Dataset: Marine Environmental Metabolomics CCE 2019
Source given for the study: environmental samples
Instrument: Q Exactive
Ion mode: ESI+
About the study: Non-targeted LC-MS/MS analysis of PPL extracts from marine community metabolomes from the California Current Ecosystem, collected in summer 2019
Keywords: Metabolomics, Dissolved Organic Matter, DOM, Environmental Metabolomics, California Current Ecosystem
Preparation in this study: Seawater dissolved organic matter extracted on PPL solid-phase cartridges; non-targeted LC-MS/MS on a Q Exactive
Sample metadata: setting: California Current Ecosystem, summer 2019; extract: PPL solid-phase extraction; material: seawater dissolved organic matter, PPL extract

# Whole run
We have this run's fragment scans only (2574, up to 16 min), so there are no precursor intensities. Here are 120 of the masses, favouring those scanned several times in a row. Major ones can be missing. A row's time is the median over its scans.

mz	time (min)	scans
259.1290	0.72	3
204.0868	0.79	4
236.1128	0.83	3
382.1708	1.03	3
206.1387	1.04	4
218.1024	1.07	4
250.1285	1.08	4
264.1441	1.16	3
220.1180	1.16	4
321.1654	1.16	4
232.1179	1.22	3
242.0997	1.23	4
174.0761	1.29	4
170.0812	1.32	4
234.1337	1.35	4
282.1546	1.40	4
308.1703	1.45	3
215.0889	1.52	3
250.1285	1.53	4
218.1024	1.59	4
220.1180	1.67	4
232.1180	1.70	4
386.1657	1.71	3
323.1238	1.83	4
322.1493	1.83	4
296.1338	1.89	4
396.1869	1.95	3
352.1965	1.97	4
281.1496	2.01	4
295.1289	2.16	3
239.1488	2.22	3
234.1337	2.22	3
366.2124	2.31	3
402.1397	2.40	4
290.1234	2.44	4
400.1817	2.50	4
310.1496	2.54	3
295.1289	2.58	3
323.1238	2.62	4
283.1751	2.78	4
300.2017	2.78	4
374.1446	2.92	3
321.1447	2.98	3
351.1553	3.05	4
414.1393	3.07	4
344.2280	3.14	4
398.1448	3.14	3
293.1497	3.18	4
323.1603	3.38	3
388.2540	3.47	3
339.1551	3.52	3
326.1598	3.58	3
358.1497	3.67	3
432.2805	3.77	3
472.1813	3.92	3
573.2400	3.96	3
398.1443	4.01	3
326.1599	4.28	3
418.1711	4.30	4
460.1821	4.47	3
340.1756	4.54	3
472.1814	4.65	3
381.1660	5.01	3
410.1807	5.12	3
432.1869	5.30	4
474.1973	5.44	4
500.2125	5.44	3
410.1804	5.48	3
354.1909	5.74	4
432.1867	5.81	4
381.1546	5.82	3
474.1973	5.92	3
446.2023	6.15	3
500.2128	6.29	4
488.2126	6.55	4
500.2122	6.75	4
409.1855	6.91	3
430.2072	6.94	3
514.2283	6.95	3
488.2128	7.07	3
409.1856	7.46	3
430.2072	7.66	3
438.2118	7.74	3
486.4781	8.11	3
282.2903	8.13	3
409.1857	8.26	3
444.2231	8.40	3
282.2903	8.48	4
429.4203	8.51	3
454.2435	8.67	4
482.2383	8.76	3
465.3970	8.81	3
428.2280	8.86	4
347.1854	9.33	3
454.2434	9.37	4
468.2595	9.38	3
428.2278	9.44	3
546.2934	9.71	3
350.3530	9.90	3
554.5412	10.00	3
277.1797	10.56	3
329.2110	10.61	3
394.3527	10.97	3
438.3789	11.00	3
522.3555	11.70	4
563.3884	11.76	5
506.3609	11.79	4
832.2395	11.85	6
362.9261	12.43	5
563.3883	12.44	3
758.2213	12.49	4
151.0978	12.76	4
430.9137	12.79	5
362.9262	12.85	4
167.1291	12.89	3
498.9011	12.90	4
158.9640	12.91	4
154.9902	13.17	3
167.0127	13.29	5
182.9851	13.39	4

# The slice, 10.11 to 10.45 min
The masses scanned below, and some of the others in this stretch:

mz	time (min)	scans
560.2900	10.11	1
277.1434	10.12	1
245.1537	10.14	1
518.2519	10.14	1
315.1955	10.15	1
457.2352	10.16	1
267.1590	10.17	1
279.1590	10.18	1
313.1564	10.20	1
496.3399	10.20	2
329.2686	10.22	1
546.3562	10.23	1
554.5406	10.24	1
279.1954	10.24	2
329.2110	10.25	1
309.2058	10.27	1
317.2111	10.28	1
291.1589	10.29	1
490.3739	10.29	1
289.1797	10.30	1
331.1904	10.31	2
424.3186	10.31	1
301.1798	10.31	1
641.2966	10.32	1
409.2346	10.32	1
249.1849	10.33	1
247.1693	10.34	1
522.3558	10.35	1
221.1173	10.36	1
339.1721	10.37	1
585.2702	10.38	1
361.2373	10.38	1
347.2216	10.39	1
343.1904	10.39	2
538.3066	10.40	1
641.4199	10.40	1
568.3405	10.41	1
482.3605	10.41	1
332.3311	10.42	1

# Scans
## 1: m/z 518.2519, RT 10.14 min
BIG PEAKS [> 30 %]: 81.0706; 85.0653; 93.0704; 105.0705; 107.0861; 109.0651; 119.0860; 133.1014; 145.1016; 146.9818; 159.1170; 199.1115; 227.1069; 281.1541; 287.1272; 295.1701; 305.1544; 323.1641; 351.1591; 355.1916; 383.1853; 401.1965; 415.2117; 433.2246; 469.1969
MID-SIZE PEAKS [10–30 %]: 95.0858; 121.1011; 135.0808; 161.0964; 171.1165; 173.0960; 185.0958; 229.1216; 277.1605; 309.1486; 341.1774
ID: Low-mass fragments fit 159.1170 C12H15+, 145.1016 C11H13+, 135.0808 C9H11O+, 133.1014 C10H13+, 121.1011 C9H13+, 119.0860 C9H11+, 109.0651 C7H9O+, 107.0861 C8H11+, 105.0705 C8H9+, 95.0858 C7H11+, 93.0704 C7H9+, 85.0653 C5H9O+, 81.0706 C6H9+.

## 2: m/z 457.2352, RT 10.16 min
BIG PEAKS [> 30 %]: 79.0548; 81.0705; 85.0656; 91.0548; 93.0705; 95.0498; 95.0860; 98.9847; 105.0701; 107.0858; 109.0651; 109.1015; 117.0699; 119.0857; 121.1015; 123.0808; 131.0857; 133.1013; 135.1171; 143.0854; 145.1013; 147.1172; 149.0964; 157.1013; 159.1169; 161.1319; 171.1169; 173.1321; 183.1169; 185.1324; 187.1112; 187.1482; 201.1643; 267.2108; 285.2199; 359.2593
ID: Tentatively the lipid LPA 20:5 (C23H37O7P, [M+H]+). Confidence 0.50.
Peak assignments: 79.0548 = C6H7+; 81.0705 = C6H9+; 85.0656 = C5H9O+; 91.0548 = C7H7+; 93.0705 = C7H9+; 95.0498 = C6H7O+; 95.0860 = C7H11+; 98.9847 = H4O4P+; 105.0701 = C8H9+; 107.0858 = C8H11+; 109.0651 = C7H9O+; 109.1015 = C8H13+; 117.0699 = C9H9+; 119.0857 = C9H11+; 121.1015 = C9H13+; 123.0808 = C8H11O+; 131.0857 = C10H11+; 133.1013 = C10H13+; 135.1171 = C10H15+; 143.0854 = C11H11+; 145.1013 = C11H13+; 147.1172 = C11H15+; 149.0964 = C10H13O+; 157.1013 = C12H13+; 159.1169 = C12H15+; 171.1169 = C13H15+; 173.1321 = C13H17+; 183.1169 = C14H15+; 185.1324 = C14H17+; 187.1482 = C14H19+; 201.1643 = C15H21+; 267.2108 = C20H27+; 359.2593 = C23H35O3+ (H3PO4 lost)

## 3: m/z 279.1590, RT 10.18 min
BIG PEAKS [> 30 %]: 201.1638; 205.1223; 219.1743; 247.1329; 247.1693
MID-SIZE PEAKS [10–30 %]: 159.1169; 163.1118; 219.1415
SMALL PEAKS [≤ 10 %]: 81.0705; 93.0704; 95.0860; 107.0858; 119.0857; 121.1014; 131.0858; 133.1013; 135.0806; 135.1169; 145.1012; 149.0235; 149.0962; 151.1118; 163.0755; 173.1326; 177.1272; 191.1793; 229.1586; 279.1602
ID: Ion C16H23O4+, likely [M+H]+ of C16H22O4; structure open. Confidence 0.89.
Peak assignments: 81.0705 = C6H9+; 107.0858 = C8H11+; 121.1014 = C9H13+; 131.0858 = C10H11+; 135.0806 = C9H11O+; 135.1169 = C10H15+; 145.1012 = C11H13+; 149.0235 = C8H5O3+; 149.0962 = C10H13O+; 151.1118 = C10H15O+; 159.1169 = C12H15+; 163.0755 = C10H11O2+; 163.1118 = C11H15O+; 173.1326 = C13H17+; 191.1793 = C14H23+ (C2O4 lost); 201.1638 = C15H21+ (CH2O4 lost); 205.1223 = C13H17O2+ (C3H6O2 lost); 247.1329 = C15H19O3+ (CH4O lost); 279.1602 = C16H23O4+ (precursor)

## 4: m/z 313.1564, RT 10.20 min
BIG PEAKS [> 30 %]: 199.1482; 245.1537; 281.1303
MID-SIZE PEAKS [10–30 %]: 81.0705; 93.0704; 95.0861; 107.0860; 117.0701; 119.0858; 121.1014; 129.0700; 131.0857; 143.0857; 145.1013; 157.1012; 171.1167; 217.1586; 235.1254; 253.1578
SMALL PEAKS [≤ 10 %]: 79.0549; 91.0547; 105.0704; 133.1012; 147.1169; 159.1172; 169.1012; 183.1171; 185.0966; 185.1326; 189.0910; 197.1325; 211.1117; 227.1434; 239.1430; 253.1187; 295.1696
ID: Neutral losses: CH4O to 281.1303. Ranked ion formulas (unconfirmed): C16H26O4P+ 0.68; C17H26ClO3+ 0.11. If right, neutral C16H25O4P, [M+H]+. Assuming C16H26O4P+: assigned ions: 281.1303 C15H22O3P+, 227.1434 C16H19O+, 217.1586 C15H21O+, 211.1117 C15H15O+, 199.1482 C15H19+, 197.1325 C15H17+, 185.1326 C14H17+, 185.0966 C13H13O+, 183.1171 C14H15+, 171.1167 C13H15+, 169.1012 C13H13+, 159.1172 C12H15+, 157.1012 C12H13+, 147.1169 C11H15+, 145.1013 C11H13+, 143.0857 C11H11+, 133.1012 C10H13+, 131.0857 C10H11+, 129.0700 C10H9+, 121.1014 C9H13+, 119.0858 C9H11+, 117.0701 C9H9+, 107.0860 C8H11+, 105.0704 C8H9+, 95.0861 C7H11+, 93.0704 C7H9+, 91.0547 C7H7+, 81.0705 C6H9+, 79.0549 C6H7+.

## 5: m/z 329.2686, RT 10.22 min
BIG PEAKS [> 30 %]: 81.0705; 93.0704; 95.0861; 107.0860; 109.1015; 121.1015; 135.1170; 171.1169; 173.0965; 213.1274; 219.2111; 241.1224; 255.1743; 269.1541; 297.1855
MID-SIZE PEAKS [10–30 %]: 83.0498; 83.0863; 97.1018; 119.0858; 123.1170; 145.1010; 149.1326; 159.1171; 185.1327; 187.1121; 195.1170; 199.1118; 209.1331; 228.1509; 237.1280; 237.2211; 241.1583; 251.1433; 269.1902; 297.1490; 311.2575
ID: Ion C19H37O4+, likely [M+H]+ of C19H36O4; structure open. Confidence 0.78.
Peak assignments: 81.0705 = C6H9+; 83.0498 = C5H7O+; 83.0863 = C6H11+; 93.0704 = C7H9+; 95.0861 = C7H11+; 97.1018 = C7H13+; 107.0860 = C8H11+; 109.1015 = C8H13+; 119.0858 = C9H11+; 121.1015 = C9H13+; 123.1170 = C9H15+; 135.1170 = C10H15+; 145.1010 = C11H13+; 149.1326 = C11H17+; 159.1171 = C12H15+; 171.1169 = C13H15+; 219.2111 = C16H27+; 237.2211 = C16H29O+ (C3H8O3 lost)

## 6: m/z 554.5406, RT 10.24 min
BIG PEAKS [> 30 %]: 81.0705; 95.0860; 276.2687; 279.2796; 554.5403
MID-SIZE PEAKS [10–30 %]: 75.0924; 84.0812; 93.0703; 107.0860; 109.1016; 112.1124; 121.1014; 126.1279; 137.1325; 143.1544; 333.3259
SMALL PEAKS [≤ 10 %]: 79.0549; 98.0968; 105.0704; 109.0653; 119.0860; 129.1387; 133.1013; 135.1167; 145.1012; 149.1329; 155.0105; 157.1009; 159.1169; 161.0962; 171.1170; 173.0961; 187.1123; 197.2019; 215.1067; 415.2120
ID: Tentative composition C37H68N3+. Confidence 0.57.
Peak assignments: 75.0924 = C3H11N2+; 79.0549 = C6H7+; 81.0705 = C6H9+; 84.0812 = C5H10N+; 93.0703 = C7H9+; 95.0860 = C7H11+; 98.0968 = C6H12N+; 105.0704 = C8H9+; 107.0860 = C8H11+; 109.1016 = C8H13+; 112.1124 = C7H14N+; 119.0860 = C9H11+; 121.1014 = C9H13+; 126.1279 = C8H16N+; 129.1387 = C7H17N2+; 133.1013 = C10H13+; 135.1167 = C10H15+; 137.1325 = C10H17+; 143.1544 = C8H19N2+; 145.1012 = C11H13+; 149.1329 = C11H17+; 157.1009 = C12H13+; 159.1169 = C12H15+; 171.1170 = C13H15+; 197.2019 = C12H25N2+; 276.2687 = C19H34N+; 279.2796 = C18H35N2+; 554.5403 = C37H68N3+ (precursor)

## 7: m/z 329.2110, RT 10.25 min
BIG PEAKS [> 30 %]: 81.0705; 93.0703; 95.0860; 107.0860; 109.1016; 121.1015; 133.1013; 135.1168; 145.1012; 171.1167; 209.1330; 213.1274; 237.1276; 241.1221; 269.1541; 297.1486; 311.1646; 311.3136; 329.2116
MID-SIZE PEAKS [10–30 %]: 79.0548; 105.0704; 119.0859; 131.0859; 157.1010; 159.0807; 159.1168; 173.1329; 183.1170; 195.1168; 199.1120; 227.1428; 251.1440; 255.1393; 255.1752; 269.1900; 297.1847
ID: The ion is C21H29O3+. Confidence 0.99.
Peak assignments: 79.0548 = C6H7+; 81.0705 = C6H9+; 93.0703 = C7H9+; 95.0860 = C7H11+; 105.0704 = C8H9+; 107.0860 = C8H11+; 109.1016 = C8H13+; 119.0859 = C9H11+; 121.1015 = C9H13+; 131.0859 = C10H11+; 133.1013 = C10H13+; 135.1168 = C10H15+; 145.1012 = C11H13+; 157.1010 = C12H13+; 159.0807 = C11H11O+; 159.1168 = C12H15+; 171.1167 = C13H15+; 173.1329 = C13H17+; 183.1170 = C14H15+; 195.1168 = C15H15+; 199.1120 = C14H15O+; 209.1330 = C16H17+; 213.1274 = C15H17O+; 227.1428 = C16H19O+; 241.1221 = C16H17O2+ (C5H12O lost); 251.1440 = C18H19O+; 255.1393 = C17H19O2+ (C4H10O lost); 255.1752 = C18H23O+ (C3H6O2 lost); 269.1541 = C18H21O2+ (C3H8O lost); 269.1900 = C19H25O+ (C2H4O2 lost); 329.2116 = C21H29O3+ (precursor)
Chance of each structure for C21H28O3 [M+H]+: C=C(C)C1CCC(=C)C2C3=C(C(=O)C(C)CC12)C(OC)C(C)C3=O (0.07); C=CC1(C)C2C(=O)C=C3C(C)(CCC(=O)OC)C(C(=C)C)CCC321 (0.04); none of these (0.89)

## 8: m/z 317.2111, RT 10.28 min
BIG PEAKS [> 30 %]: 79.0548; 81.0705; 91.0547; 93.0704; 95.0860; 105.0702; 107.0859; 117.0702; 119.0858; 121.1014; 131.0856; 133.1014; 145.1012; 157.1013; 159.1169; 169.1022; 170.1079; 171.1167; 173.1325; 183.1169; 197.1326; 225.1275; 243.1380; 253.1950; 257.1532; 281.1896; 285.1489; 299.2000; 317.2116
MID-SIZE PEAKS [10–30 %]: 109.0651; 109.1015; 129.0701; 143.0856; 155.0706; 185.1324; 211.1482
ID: The ion is C20H29O3+. Confidence 1.00.
Peak assignments: 79.0548 = C6H7+; 81.0705 = C6H9+; 91.0547 = C7H7+; 93.0704 = C7H9+; 95.0860 = C7H11+; 105.0702 = C8H9+; 107.0859 = C8H11+; 109.0651 = C7H9O+; 109.1015 = C8H13+; 117.0702 = C9H9+; 119.0858 = C9H11+; 121.1014 = C9H13+; 129.0701 = C10H9+; 131.0856 = C10H11+; 133.1014 = C10H13+; 143.0856 = C11H11+; 145.1012 = C11H13+; 155.0706 = C8H11O3+; 157.1013 = C12H13+; 159.1169 = C12H15+; 169.1022 = C13H13+; 171.1167 = C13H15+; 173.1325 = C13H17+; 183.1169 = C14H15+; 185.1324 = C14H17+; 197.1326 = C15H17+; 211.1482 = C16H19+; 243.1380 = C16H19O2+ (C4H10O lost); 253.1950 = C19H25+ (CH2O2 + H2O lost); 317.2116 = C20H29O3+ (precursor)

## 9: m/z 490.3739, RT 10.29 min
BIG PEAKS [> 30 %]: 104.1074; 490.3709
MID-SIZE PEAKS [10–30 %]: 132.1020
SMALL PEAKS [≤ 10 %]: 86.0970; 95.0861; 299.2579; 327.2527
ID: Low-mass fragments fit 132.1020 C6H14NO2+, 104.1074 C5H14NO+. Commonly read as 104.1074 (choline), though other structures fit. Ranked ion formulas (unconfirmed): C26H52NO7+ 0.88.

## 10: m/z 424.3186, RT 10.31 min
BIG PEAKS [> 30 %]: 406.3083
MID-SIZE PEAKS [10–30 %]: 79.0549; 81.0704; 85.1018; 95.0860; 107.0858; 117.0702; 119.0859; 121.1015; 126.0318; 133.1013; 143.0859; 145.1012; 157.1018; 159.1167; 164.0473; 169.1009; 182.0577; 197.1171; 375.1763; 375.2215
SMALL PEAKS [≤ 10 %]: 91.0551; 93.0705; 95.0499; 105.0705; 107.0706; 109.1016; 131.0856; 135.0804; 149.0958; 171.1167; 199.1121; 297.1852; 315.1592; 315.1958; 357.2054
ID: Ion C21H47NO5P+, likely [M+H]+ of C21H46NO5P; structure open. Confidence 0.75.
Peak assignments: 79.0549 = C6H7+; 81.0704 = C6H9+; 85.1018 = C6H13+; 91.0551 = C7H7+; 93.0705 = C7H9+; 95.0499 = C6H7O+; 95.0860 = C7H11+; 105.0705 = C8H9+; 107.0858 = C8H11+; 109.1016 = C8H13+; 117.0702 = C9H9+; 119.0859 = C9H11+; 121.1015 = C9H13+; 126.0318 = C2H9NO3P+; 131.0856 = C10H11+; 133.1013 = C10H13+; 135.0804 = C9H11O+; 143.0859 = C11H11+; 145.1012 = C11H13+; 149.0958 = C10H13O+; 157.1018 = C12H13+; 159.1167 = C12H15+; 164.0473 = C5H11NO3P+; 169.1009 = C13H13+; 171.1167 = C13H15+; 182.0577 = C5H13NO4P+; 406.3083 = C21H45NO4P+ (H2O lost)
Chance of each structure for C21H46NO5P [M+H]+: CCCCCCCCCCCCCCCCOCC(O)COP(=O)(O)CCN (in silico) (0.17); none of these (0.83)

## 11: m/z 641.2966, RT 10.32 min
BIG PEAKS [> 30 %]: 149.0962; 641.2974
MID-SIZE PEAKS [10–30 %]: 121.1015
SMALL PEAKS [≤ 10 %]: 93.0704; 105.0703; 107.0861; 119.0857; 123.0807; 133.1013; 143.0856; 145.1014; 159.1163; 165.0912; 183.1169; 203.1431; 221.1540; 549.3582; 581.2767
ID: Ranked ion formulas (unconfirmed): C35H45O11+ 0.51. If right, neutral C35H44O11, [M+H]+. Assuming C35H45O11+: fragment formulas: 581.2767 C33H41O9+, 221.1540 C14H21O2+, 183.1169 C14H15+, 149.0962 C10H13O+, 145.1014 C11H13+, 133.1013 C10H13+, 121.1015 C9H13+, 119.0857 C9H11+, 105.0703 C8H9+, 93.0704 C7H9+.

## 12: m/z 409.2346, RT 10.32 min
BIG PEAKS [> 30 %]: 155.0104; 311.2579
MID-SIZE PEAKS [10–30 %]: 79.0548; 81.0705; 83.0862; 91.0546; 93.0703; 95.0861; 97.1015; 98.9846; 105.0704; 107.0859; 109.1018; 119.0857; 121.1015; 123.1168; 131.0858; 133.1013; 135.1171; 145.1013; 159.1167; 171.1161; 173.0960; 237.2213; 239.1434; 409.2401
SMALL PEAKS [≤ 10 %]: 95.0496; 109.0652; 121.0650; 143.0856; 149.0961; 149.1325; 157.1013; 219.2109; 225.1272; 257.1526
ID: The ion is C19H38O7P+. Confidence 1.00. Class: Glycerophospholipids.
Peak assignments: 79.0548 = C6H7+; 81.0705 = C6H9+; 83.0862 = C6H11+; 91.0546 = C7H7+; 93.0703 = C7H9+; 95.0496 = C6H7O+; 95.0861 = C7H11+; 97.1015 = C7H13+; 98.9846 = H4O4P+; 105.0704 = C8H9+; 107.0859 = C8H11+; 109.0652 = C7H9O+; 109.1018 = C8H13+; 119.0857 = C9H11+; 121.0650 = C8H9O+; 121.1015 = C9H13+; 123.1168 = C9H15+; 131.0858 = C10H11+; 133.1013 = C10H13+; 135.1171 = C10H15+; 143.0856 = C11H11+; 145.1013 = C11H13+; 149.0961 = C10H13O+; 149.1325 = C11H17+; 155.0104 = C3H8O5P+; 157.1013 = C12H13+; 159.1167 = C12H15+; 173.0960 = C12H13O+; 219.2109 = C16H27+; 237.2213 = C16H29O+; 257.1526 = C10H26O5P+; 409.2401 = C19H38O7P+ (precursor)

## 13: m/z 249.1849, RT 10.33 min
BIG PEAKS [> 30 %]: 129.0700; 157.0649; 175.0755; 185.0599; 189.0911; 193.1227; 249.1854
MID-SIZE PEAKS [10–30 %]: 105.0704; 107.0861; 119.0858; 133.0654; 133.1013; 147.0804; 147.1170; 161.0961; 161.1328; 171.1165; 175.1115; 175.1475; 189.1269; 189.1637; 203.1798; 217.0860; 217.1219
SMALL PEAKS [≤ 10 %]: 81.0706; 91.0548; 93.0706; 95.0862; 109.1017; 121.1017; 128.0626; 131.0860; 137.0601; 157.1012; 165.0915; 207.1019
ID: The ion is C16H25O2+.

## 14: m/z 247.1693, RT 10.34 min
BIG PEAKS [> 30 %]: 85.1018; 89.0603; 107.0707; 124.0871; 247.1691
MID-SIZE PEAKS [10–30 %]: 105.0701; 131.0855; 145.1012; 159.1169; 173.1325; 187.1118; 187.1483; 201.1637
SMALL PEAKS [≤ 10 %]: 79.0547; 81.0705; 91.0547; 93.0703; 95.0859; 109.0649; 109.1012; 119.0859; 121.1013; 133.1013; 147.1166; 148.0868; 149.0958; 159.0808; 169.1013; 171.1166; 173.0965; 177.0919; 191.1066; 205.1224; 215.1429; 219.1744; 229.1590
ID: The ion is C16H23O2+. Confidence 1.00.
Peak assignments: 79.0547 = C6H7+; 81.0705 = C6H9+; 85.1018 = C6H13+; 91.0547 = C7H7+; 93.0703 = C7H9+; 95.0859 = C7H11+; 105.0701 = C8H9+; 109.0649 = C7H9O+; 119.0859 = C9H11+; 121.1013 = C9H13+; 131.0855 = C10H11+; 133.1013 = C10H13+; 145.1012 = C11H13+; 147.1166 = C11H15+; 159.0808 = C11H11O+ (C5H12O lost); 159.1169 = C12H15+ (C4H8O2 lost); 171.1166 = C13H15+ (C3H8O2 lost); 173.0965 = C12H13O+ (C4H10O lost); 173.1325 = C13H17+ (C3H6O2 lost); 177.0919 = C11H13O2+ (C5H10 lost); 187.1118 = C13H15O+ (C3H8O lost); 187.1483 = C14H19+ (C2H4O2 lost); 191.1066 = C12H15O2+ (C4H8 lost); 201.1637 = C15H21+ (CH2O2 lost); 219.1744 = C15H23O+ (CO lost); 229.1590 = C16H21O+ (H2O lost); 247.1691 = C16H23O2+ (precursor)

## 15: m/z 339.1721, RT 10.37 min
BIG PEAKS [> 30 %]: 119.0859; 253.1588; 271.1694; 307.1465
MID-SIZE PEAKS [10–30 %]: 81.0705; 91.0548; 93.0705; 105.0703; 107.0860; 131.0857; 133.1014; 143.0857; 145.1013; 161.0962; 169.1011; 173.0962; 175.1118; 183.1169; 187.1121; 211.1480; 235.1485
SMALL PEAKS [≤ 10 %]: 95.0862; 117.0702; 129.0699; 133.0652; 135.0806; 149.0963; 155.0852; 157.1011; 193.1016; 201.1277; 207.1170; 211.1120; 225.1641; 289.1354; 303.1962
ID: Neutral losses: CH4O to 307.1465. Low-mass fragments fit 169.1011 C13H13+, 157.1011 C12H13+, 149.0963 C10H13O+, 145.1013 C11H13+, 143.0857 C11H11+, 135.0806 C9H11O+, 133.1014 C10H13+, 131.0857 C10H11+, 129.0699 C10H9+, 119.0859 C9H11+, 117.0702 C9H9+, 107.0860 C8H11+, 105.0703 C8H9+, 95.0862 C7H11+, 93.0705 C7H9+, 91.0548 C7H7+, 81.0705 C6H9+. Commonly read as 91.0548 (benzyl or tropylium), though other structures fit. Ranked ion formulas (unconfirmed): C18H28O4P+ 0.19.

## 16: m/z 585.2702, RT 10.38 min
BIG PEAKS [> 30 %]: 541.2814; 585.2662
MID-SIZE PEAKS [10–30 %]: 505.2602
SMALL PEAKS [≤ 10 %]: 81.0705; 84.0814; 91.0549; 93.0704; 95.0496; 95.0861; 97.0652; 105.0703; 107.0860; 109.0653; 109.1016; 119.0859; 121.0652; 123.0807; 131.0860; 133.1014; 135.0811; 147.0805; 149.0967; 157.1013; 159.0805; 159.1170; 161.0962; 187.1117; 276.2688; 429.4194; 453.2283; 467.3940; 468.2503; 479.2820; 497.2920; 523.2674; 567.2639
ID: Neutral losses: CO2 to 541.2814. Low-mass fragments fit 133.1014 C10H13+, 107.0860 C8H11+, 105.0703 C8H9+, 97.0652 C6H9O+, 95.0496 C6H7O+, 84.0814 C5H10N+, 81.0705 C6H9+.

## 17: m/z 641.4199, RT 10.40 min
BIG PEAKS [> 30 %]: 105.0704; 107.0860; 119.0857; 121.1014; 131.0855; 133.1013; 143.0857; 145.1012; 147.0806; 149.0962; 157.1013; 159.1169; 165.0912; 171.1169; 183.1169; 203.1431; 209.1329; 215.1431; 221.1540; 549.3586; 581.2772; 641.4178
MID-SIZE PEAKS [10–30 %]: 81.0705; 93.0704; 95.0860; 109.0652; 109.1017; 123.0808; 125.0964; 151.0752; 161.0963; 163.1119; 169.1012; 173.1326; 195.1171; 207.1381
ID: The ion is C42H57O5+. Confidence 0.95. Class: Prenol lipids.
Peak assignments: 81.0705 = C6H9+; 93.0704 = C7H9+; 95.0860 = C7H11+; 105.0704 = C8H9+; 107.0860 = C8H11+; 109.0652 = C7H9O+; 109.1017 = C8H13+; 119.0857 = C9H11+; 121.1014 = C9H13+; 123.0808 = C8H11O+; 125.0964 = C8H13O+; 131.0855 = C10H11+; 133.1013 = C10H13+; 143.0857 = C11H11+; 145.1012 = C11H13+; 147.0806 = C10H11O+; 149.0962 = C10H13O+; 151.0752 = C9H11O2+; 157.1013 = C12H13+; 159.1169 = C12H15+; 161.0963 = C11H13O+; 163.1119 = C11H15O+; 165.0912 = C10H13O2+; 169.1012 = C13H13+; 171.1169 = C13H15+; 173.1326 = C13H17+; 183.1169 = C14H15+; 195.1171 = C15H15+; 203.1431 = C14H19O+; 207.1381 = C13H19O2+; 209.1329 = C16H17+; 215.1431 = C15H19O+; 221.1540 = C14H21O2+; 549.3586 = C35H49O5+ (C7H8 lost); 641.4178 = C42H57O5+ (precursor)
Chance of each structure for C42H58O6 [M+H-H2O]+: Fucoxanthin, CC(=O)OC1CC(C)(C)C(=C=CC(C)=CC=CC(C)=CC=CC=C(C)C=CC=C(C)C(=O)CC23OC2(C)CC(O)CC3(C)C)C(C)(O)C1 (0.23); none of these (0.77)

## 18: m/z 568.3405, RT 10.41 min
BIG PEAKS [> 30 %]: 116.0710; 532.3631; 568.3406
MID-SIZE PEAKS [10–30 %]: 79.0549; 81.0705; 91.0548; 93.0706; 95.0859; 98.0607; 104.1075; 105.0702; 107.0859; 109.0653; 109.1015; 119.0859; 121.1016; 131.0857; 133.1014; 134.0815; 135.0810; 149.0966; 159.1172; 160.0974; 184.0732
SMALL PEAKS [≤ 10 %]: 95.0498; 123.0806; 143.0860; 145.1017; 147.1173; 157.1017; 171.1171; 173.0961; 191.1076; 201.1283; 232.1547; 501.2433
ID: Tentative composition C30H51NO7P+. This scan alone may not settle the call. Confidence 0.83.
Peak assignments: 79.0549 = C6H7+; 81.0705 = C6H9+; 91.0548 = C7H7+; 93.0706 = C7H9+; 95.0498 = C6H7O+; 95.0859 = C7H11+; 98.0607 = C5H8NO+; 104.1075 = C5H14NO+; 105.0702 = C8H9+; 107.0859 = C8H11+; 109.0653 = C7H9O+; 109.1015 = C8H13+; 116.0710 = C5H10NO2+; 119.0859 = C9H11+; 121.1016 = C9H13+; 123.0806 = C8H11O+; 131.0857 = C10H11+; 133.1014 = C10H13+; 134.0815 = C5H12NO3+; 135.0810 = C9H11O+; 143.0860 = C11H11+; 145.1017 = C11H13+; 147.1173 = C11H15+; 149.0966 = C10H13O+; 157.1017 = C12H13+; 159.1172 = C12H15+; 160.0974 = C7H14NO3+; 171.1171 = C13H15+; 173.0961 = C12H13O+; 184.0732 = C5H15NO4P+; 191.1076 = C12H15O2+; 201.1283 = C14H17O+; 232.1547 = C11H22NO4+; 568.3406 = C30H51NO7P+ (precursor)

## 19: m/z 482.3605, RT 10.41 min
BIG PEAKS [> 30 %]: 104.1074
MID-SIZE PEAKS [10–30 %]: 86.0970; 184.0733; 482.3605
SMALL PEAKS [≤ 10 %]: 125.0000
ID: Probably LPC O-16:0, C24H52NO6P, as [M+H]+. Confidence 0.84.
Peak assignments: 86.0970 = C5H12N+; 104.1074 = C5H14NO+; 125.0000 = C2H6O4P+; 184.0733 = C5H15NO4P+; 482.3605 = C24H53NO6P+ (precursor)

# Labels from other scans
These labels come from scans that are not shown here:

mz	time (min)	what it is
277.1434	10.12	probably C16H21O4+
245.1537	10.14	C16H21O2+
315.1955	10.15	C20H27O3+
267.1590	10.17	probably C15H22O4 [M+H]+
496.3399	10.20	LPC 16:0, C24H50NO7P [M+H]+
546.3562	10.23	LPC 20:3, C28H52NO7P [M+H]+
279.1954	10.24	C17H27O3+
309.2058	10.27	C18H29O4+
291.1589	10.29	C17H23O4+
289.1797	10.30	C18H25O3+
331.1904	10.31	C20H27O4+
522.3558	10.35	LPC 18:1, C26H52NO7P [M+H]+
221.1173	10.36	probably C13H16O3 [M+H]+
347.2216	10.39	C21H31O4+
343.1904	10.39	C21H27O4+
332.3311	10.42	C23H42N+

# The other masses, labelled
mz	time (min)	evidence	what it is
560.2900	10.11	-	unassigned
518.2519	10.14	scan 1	unassigned
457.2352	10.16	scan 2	tentatively LPA 20:5, C23H37O7P [M+H]+
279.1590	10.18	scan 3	probably C16H22O4 [M+H]+
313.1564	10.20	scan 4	unassigned
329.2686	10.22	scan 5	probably C19H36O4 [M+H]+
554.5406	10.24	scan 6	tentatively C37H68N3+
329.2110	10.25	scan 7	C21H29O3+
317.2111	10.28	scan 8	C20H29O3+
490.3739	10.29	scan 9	unassigned
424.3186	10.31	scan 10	probably C21H46NO5P [M+H]+
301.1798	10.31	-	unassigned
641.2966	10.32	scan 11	unassigned
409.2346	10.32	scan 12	C19H38O7P+
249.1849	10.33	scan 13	probably C16H25O2+
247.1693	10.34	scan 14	C16H23O2+
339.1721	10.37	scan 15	unassigned
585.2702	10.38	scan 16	unassigned
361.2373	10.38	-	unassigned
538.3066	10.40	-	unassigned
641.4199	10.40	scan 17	C42H57O5+
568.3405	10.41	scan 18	tentatively C30H51NO7P+
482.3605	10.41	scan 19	likely LPC O-16:0, C24H52NO6P [M+H]+